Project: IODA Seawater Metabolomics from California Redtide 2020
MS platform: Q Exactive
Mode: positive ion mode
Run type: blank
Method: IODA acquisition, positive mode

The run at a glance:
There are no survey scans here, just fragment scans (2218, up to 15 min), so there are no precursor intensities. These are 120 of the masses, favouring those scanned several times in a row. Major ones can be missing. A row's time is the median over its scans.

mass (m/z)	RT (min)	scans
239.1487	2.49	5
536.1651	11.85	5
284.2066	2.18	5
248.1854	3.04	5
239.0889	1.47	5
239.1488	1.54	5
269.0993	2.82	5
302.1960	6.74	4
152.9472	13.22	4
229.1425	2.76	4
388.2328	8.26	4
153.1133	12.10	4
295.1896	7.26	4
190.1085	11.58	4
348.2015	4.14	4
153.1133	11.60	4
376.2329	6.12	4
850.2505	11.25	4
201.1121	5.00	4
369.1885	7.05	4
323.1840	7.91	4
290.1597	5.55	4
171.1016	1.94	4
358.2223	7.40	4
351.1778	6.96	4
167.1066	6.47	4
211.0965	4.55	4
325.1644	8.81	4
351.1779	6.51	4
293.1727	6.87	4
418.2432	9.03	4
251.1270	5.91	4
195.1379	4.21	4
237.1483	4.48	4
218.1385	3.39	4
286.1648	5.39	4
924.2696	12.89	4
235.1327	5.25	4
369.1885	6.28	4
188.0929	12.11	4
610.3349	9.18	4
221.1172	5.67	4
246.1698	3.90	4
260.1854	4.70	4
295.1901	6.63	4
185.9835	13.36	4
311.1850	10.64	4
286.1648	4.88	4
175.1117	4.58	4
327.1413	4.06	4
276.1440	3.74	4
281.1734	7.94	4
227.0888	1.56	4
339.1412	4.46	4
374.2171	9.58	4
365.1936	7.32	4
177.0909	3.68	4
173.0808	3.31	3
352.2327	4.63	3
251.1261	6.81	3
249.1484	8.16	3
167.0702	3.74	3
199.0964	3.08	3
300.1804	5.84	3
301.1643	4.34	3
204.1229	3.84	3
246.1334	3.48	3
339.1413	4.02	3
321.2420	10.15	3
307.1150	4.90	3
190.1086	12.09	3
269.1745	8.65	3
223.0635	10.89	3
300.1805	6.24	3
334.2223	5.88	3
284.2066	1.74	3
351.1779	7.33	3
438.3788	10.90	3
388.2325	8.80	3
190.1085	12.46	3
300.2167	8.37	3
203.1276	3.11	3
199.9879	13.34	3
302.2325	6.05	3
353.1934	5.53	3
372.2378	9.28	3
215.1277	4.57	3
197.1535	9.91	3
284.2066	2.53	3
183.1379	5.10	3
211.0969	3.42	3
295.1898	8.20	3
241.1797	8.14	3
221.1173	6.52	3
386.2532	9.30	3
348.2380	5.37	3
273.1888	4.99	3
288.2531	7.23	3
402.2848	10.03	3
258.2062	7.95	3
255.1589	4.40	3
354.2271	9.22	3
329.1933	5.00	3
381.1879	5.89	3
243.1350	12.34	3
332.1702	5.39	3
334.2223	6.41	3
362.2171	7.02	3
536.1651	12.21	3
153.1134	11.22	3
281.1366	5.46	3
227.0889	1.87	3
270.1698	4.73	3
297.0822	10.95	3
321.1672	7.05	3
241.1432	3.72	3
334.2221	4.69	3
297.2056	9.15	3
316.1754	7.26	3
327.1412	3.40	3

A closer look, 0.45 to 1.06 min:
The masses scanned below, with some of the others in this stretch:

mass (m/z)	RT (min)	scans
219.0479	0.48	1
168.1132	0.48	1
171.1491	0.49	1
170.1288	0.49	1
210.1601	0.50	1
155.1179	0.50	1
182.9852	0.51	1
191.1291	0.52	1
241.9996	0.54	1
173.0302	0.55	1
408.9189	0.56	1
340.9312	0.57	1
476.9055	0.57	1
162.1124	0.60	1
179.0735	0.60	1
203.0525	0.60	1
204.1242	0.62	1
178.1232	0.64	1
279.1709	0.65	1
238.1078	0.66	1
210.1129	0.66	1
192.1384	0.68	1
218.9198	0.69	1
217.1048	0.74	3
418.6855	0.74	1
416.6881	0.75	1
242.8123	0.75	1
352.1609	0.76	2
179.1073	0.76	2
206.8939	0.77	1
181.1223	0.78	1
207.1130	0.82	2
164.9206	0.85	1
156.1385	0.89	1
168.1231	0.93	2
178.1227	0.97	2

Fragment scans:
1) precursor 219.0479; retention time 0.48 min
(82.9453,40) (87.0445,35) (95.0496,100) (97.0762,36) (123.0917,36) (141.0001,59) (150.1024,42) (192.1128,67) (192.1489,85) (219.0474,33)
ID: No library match. No confident formula. Fragments with one fitting formula: 95.0496 C6H7O+, 87.0445 C4H7O2+.

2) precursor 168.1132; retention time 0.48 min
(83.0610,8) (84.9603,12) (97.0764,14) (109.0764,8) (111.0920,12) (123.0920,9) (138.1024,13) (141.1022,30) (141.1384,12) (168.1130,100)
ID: Best ion formula, uncertain: C8H14N3O+.
Annotated peaks: 83.0610 = C4H7N2+ (loss of C4H7NO); 97.0764 = C5H9N2+ (loss of C3H5NO); 109.0764 = C6H9N2+ (loss of C2H5NO); 111.0920 = C6H11N2+ (loss of C2H3NO); 138.1024 = C7H12N3+ (loss of CH2O); 141.1022 = C7H13N2O+ (loss of HCN); 168.1130 = C8H14N3O+ precursor

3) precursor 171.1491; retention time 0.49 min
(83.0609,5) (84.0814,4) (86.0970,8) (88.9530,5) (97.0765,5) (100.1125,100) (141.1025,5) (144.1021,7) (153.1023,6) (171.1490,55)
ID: C9H19N2O+; most likely C9H18N2O as [M+H]+. No structure assigned.
Annotated peaks: 83.0609 = C4H7N2+ (loss of C5H12O); 84.0814 = C5H10N+ (loss of C4H9NO); 86.0970 = C5H12N+ (loss of C4H7NO); 97.0765 = C5H9N2+ (loss of C4H10O); 100.1125 = C6H14N+ (loss of C3H5NO); 141.1025 = C7H13N2O+ (loss of C2H6); 171.1490 = C9H19N2O+ precursor

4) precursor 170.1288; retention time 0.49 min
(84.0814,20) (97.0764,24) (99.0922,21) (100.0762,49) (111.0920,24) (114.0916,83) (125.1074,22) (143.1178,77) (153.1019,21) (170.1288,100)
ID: The ion is C8H16N3O+.
Annotated peaks: 84.0814 = C5H10N+ (loss of C3H6N2O); 97.0764 = C5H9N2+ (loss of C3H7NO); 99.0922 = C5H11N2+ (loss of C3H5NO); 100.0762 = C5H10NO+ (loss of C3H6N2); 111.0920 = C6H11N2+ (loss of C2H5NO); 114.0916 = C6H12NO+ (loss of C2H4N2); 125.1074 = C7H13N2+ (loss of CH3NO); 143.1178 = C7H15N2O+ (loss of HCN); 153.1019 = C8H13N2O+ (loss of NH3); 170.1288 = C8H16N3O+ precursor

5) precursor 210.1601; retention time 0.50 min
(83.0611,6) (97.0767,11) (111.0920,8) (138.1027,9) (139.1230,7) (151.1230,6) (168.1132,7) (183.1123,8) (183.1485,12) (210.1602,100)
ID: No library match. No confident formula. Neutral losses: C3H6 to 168.1132. Fragments with one fitting formula: 168.1132 C8H14N3O+, 151.1230 C9H15N2+, 139.1230 C8H15N2+, 138.1027 C7H12N3+, 111.0920 C6H11N2+, 97.0767 C5H9N2+, 83.0611 C4H7N2+.

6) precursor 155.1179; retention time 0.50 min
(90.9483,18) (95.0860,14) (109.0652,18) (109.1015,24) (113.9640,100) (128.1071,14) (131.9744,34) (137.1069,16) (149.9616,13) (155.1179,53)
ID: C8H15N2O+; most likely C8H14N2O as [M+H]+. No structure assigned.

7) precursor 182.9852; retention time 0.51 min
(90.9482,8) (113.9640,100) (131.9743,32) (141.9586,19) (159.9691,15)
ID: Reads as inorganic or metal-containing ion.

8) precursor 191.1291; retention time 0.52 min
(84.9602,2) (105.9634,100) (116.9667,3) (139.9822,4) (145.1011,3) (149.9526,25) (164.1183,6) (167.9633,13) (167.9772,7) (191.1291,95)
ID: Best ion formula, uncertain: C10H15N4+. This spectrum alone may not be enough to confirm it. Much of the strong signal is not assigned to this ion.

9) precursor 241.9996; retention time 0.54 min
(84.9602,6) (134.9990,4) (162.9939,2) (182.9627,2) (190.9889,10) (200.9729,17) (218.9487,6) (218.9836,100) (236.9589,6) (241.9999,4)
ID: Reads as inorganic or metal-containing ion.

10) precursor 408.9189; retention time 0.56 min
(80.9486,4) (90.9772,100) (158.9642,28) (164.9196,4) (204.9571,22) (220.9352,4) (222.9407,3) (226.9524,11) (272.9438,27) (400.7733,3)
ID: Reads as inorganic or metal-containing ion.

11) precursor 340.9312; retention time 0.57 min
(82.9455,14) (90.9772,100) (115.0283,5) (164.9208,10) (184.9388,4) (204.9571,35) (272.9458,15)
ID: Reads as inorganic or metal-containing ion.

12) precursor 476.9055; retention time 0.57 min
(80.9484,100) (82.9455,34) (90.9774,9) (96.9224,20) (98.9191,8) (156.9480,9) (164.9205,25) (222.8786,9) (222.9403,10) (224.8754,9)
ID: Reads as inorganic or metal-containing ion.

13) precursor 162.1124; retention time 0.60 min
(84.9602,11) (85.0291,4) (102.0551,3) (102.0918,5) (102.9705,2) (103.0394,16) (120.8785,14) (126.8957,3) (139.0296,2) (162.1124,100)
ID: Best ion formula, uncertain: C7H16NO3+.

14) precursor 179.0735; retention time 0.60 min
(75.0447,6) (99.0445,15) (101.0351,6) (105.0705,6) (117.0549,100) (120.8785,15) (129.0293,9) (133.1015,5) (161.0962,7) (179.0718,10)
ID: The ion is C7H15O3S+. A better scan would help confirm this.
Annotated peaks: 75.0447 = C3H7O2+; 99.0445 = C5H7O2+; 117.0549 = C5H9O3+ (loss of C2H6S)

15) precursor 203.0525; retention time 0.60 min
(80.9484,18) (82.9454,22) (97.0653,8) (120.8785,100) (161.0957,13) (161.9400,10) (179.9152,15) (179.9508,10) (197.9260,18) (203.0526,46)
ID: Best ion formula, uncertain: C6H12NaO6+. A better scan would help confirm this. Much of the strong signal is not assigned to this ion.

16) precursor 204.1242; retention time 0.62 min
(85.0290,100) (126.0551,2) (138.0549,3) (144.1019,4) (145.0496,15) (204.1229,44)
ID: The ion is C9H18NO4+. Likely class: Carboxylic acids and derivatives.
Annotated peaks: 85.0290 = C4H5O2+; 145.0496 = C6H9O4+ (loss of C3H9N); 204.1229 = C9H18NO4+ precursor

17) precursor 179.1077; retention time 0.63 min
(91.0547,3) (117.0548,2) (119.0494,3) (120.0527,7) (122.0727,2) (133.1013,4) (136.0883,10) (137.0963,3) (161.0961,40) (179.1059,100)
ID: C11H15O2+; most likely C11H14O2 as [M+H]+. No structure assigned.
Annotated peaks: 91.0547 = C7H7+ (loss of C4H8O2); 119.0494 = C8H7O+ (loss of C3H8O); 133.1013 = C10H13+ (loss of CH2O2); 136.0883 = C9H12O+•; 161.0961 = C11H13O+ (loss of H2O); 179.1059 = C11H15O2+ precursor

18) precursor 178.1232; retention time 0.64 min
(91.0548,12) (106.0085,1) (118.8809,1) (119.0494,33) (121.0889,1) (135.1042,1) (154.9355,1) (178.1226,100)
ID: The ion is C11H16NO+.
Structure candidates for C11H16NO [M]+, most likely first: trimethyl(phenacyl)azanium, C[N+](C)(C)CC(=O)c1ccccc1, p=18%; (2-formylphenyl)methyl-trimethylazanium, C[N+](C)(C)Cc1ccccc1C=O, p=5%; [(E)-2-(4-hydroxyphenyl)ethenyl]-trimethylazanium, C[N+](C)(C)C=Cc1ccc(O)cc1, p=5%; other, p=72%
Annotated peaks: 91.0548 = C7H7+ (loss of C4H9NO); 119.0494 = C8H7O+ (loss of C3H9N); 178.1226 = C11H16NO+ precursor

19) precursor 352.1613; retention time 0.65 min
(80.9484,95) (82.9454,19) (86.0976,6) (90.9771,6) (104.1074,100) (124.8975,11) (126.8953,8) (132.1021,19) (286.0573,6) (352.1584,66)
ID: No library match. No confident formula. Fragments with one fitting formula: 132.1021 C6H14NO2+, 104.1074 C5H14NO+. Possible markers: 104.1074 (choline).

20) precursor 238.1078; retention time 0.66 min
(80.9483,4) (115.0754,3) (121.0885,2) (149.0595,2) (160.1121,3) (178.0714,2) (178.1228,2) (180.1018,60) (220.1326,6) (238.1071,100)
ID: Best ion formula, uncertain: C12H16NO4+. A better scan would help confirm this.
Annotated peaks: 115.0754 = C6H11O2+; 160.1121 = C11H14N+ (loss of CH2O4); 180.1018 = C10H14NO2+ (loss of C2H2O2); 238.1071 = C12H16NO4+ precursor

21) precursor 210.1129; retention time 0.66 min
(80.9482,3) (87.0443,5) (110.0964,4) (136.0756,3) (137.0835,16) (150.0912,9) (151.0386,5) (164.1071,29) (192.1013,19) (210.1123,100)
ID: C11H16NO3+; most likely C11H15NO3 as [M+H]+. No structure assigned.
Structure candidates for C11H15NO3 [M+H]+, most likely first: p-Lactophenetide, CCOc1ccc(NC(=O)C(C)O)cc1, p=17%; other, p=83%
Annotated peaks: 87.0443 = C4H7O2+; 110.0964 = C7H12N+; 136.0756 = C8H10NO+ (loss of C3H6O2); 137.0835 = C8H11NO+•; 150.0912 = C9H12NO+ (loss of C2H4O2); 151.0386 = C8H7O3+ (loss of C3H9N); 164.1071 = C10H14NO+ (loss of CH2O2); 210.1123 = C11H16NO3+ precursor

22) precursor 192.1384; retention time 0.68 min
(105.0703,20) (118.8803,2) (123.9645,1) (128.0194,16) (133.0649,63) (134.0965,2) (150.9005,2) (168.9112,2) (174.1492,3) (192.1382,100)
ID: The ion is C12H18NO+.
Annotated peaks: 105.0703 = C8H9+ (loss of C4H9NO); 133.0649 = C9H9O+ (loss of C3H9N); 192.1382 = C12H18NO+ precursor

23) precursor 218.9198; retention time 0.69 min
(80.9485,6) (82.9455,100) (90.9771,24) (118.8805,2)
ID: Best ion formula, uncertain: C3HCl2F3NaO2+.
Structure candidates for C3HCl2F3O2 [M+Na]+, most likely first: dichloromethyl 2,2,2-trifluoroacetate, O=C(OC(Cl)Cl)C(F)(F)F, p=36%; other, p=64%
Annotated peaks: 82.9455 = CHCl2+

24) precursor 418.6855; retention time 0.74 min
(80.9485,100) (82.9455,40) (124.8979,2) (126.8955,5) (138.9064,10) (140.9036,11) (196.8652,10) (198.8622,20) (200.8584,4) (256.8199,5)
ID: Reads as inorganic or metal-containing ion.

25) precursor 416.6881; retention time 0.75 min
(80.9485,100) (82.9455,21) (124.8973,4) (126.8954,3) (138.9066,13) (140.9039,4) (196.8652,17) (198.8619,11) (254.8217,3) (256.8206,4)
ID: Reads as inorganic or metal-containing ion.

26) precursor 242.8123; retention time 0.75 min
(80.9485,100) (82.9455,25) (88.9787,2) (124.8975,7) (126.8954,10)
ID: Reads as inorganic or metal-containing ion.

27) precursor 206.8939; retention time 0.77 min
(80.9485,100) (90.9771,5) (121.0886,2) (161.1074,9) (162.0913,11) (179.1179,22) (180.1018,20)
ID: Probably not a sample metabolite as such: salt cluster ion, CHO2Cl2Na4+.

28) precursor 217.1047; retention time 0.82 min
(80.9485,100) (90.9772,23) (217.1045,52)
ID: Reads as inorganic or metal-containing ion. A better scan would help confirm this.

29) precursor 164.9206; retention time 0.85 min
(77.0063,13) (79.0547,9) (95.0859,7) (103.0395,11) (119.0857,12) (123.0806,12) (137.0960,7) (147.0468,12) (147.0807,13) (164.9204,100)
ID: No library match. No confident formula.

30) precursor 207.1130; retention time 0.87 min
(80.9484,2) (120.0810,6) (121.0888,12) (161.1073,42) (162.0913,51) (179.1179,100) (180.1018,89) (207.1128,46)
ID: The ion is C11H15N2O2+.
Annotated peaks: 120.0810 = C8H10N+ (loss of C3H5NO2); 161.1073 = C10H13N2+ (loss of CH2O2); 162.0913 = C10H12NO+ (loss of CH3NO); 179.1179 = C10H15N2O+ (loss of CO); 180.1018 = C10H14NO2+ (loss of HCN); 207.1128 = C11H15N2O2+ precursor

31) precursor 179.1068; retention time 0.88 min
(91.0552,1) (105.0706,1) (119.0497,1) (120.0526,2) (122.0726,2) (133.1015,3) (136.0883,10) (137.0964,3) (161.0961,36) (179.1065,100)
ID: C11H15O2+; most likely C11H14O2 as [M+H]+. No structure assigned.
Annotated peaks: 133.1015 = C10H13+ (loss of CH2O2); 136.0883 = C9H12O+•; 161.0961 = C11H13O+ (loss of H2O); 179.1065 = C11H15O2+ precursor

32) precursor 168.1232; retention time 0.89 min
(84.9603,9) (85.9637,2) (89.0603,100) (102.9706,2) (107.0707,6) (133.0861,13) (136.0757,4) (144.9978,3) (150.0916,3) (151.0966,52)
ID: Likely Triethylene glycol, OCCOCCOCCO (C6H14O4, [M+NH4]+). Likely class: Organooxygen compounds.
Structure candidates for C6H14O4 [M+NH4]+, most likely first: Triethylene glycol, OCCOCCOCCO, p=81%; other, p=19%
Annotated peaks: 89.0603 = C4H9O2+ (*CCOCCO); 107.0707 = C4H11O3+ (*OCCOCCO); 133.0861 = C6H13O3+ (loss of H2O + NH3); 151.0966 = C6H15O4+ (loss of NH3)

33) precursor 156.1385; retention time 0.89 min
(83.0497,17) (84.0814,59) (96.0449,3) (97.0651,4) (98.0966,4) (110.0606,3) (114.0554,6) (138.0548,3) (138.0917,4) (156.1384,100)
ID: C9H18NO+; most likely C9H17NO as [M+H]+. No structure assigned.
Annotated peaks: 83.0497 = C5H7O+ (loss of C4H11N); 84.0814 = C5H10N+ (loss of C4H8O); 97.0651 = C6H9O+ (loss of C3H9N); 98.0966 = C6H12N+ (loss of C3H6O); 156.1384 = C9H18NO+ precursor

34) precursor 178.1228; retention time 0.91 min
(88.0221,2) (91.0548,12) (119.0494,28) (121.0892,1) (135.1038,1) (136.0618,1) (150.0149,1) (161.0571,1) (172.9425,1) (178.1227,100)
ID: The ion is C11H16NO+.
Structure candidates for C11H16NO [M]+, most likely first: [(E)-2-(4-hydroxyphenyl)ethenyl]-trimethylazanium, C[N+](C)(C)C=Cc1ccc(O)cc1, p=12%; trimethyl(phenacyl)azanium, C[N+](C)(C)CC(=O)c1ccccc1, p=10%; trimethyl-(4-methylbenzoyl)azanium, Cc1ccc(C(=O)[N+](C)(C)C)cc1, p=6%; (2-formylphenyl)methyl-trimethylazanium, C[N+](C)(C)Cc1ccccc1C=O, p=5%; other, p=67%
Annotated peaks: 91.0548 = C7H7+ (loss of C4H9NO); 119.0494 = C8H7O+ (loss of C3H9N); 178.1227 = C11H16NO+ precursor

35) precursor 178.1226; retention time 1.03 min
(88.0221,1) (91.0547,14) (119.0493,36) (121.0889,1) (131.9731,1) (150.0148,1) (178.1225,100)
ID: The ion is C11H16NO+.
Structure candidates for C11H16NO [M]+, most likely first: trimethyl(phenacyl)azanium, C[N+](C)(C)CC(=O)c1ccccc1, p=51%; other, p=49%
Annotated peaks: 91.0547 = C7H7+ (loss of C4H9NO); 119.0493 = C8H7O+ (loss of C3H9N); 178.1225 = C11H16NO+ precursor

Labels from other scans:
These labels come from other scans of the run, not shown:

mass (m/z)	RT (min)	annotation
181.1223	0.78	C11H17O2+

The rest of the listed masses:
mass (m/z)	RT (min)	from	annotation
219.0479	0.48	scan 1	unassigned
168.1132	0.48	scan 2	tentatively C8H14N3O+
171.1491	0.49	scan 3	probably C9H18N2O [M+H]+
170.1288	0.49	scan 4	C8H16N3O+
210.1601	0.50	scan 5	unassigned
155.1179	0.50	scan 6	probably C8H14N2O [M+H]+
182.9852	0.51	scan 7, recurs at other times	probably an inorganic or metal-containing ion (perhaps background, or a peak's tail)
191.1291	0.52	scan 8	tentatively C10H15N4+ (the spectrum may be mixed)
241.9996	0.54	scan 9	probably an inorganic or metal-containing ion
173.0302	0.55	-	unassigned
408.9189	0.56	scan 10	probably an inorganic or metal-containing ion
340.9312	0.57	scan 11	probably an inorganic or metal-containing ion
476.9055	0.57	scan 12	probably an inorganic or metal-containing ion
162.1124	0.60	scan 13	tentatively C7H16NO3+
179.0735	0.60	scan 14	probably C7H15O3S+
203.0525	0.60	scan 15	tentatively C6H12NaO6+ (the spectrum may be mixed)
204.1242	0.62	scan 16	C9H18NO4+
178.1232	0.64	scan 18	C11H16NO+
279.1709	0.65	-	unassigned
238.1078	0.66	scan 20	tentatively C12H16NO4+
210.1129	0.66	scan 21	probably C11H15NO3 [M+H]+
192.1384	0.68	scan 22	C12H18NO+
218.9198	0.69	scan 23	tentatively C3HCl2F3NaO2+
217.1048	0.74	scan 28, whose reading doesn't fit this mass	unassigned
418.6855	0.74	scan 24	probably an inorganic or metal-containing ion
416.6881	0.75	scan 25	probably an inorganic or metal-containing ion
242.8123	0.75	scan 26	probably an inorganic or metal-containing ion
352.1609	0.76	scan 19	unassigned
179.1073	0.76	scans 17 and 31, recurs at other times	probably C11H14O2 [M+H]+ (perhaps background, or a peak's tail)
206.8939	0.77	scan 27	probably a salt cluster ion
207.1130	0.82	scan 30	C11H15N2O2+
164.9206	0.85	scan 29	unassigned
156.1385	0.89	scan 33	probably C9H17NO [M+H]+
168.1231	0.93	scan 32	likely Triethylene glycol, C6H14O4 [M+NH4]+, usually a lab contaminant
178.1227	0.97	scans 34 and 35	C11H16NO+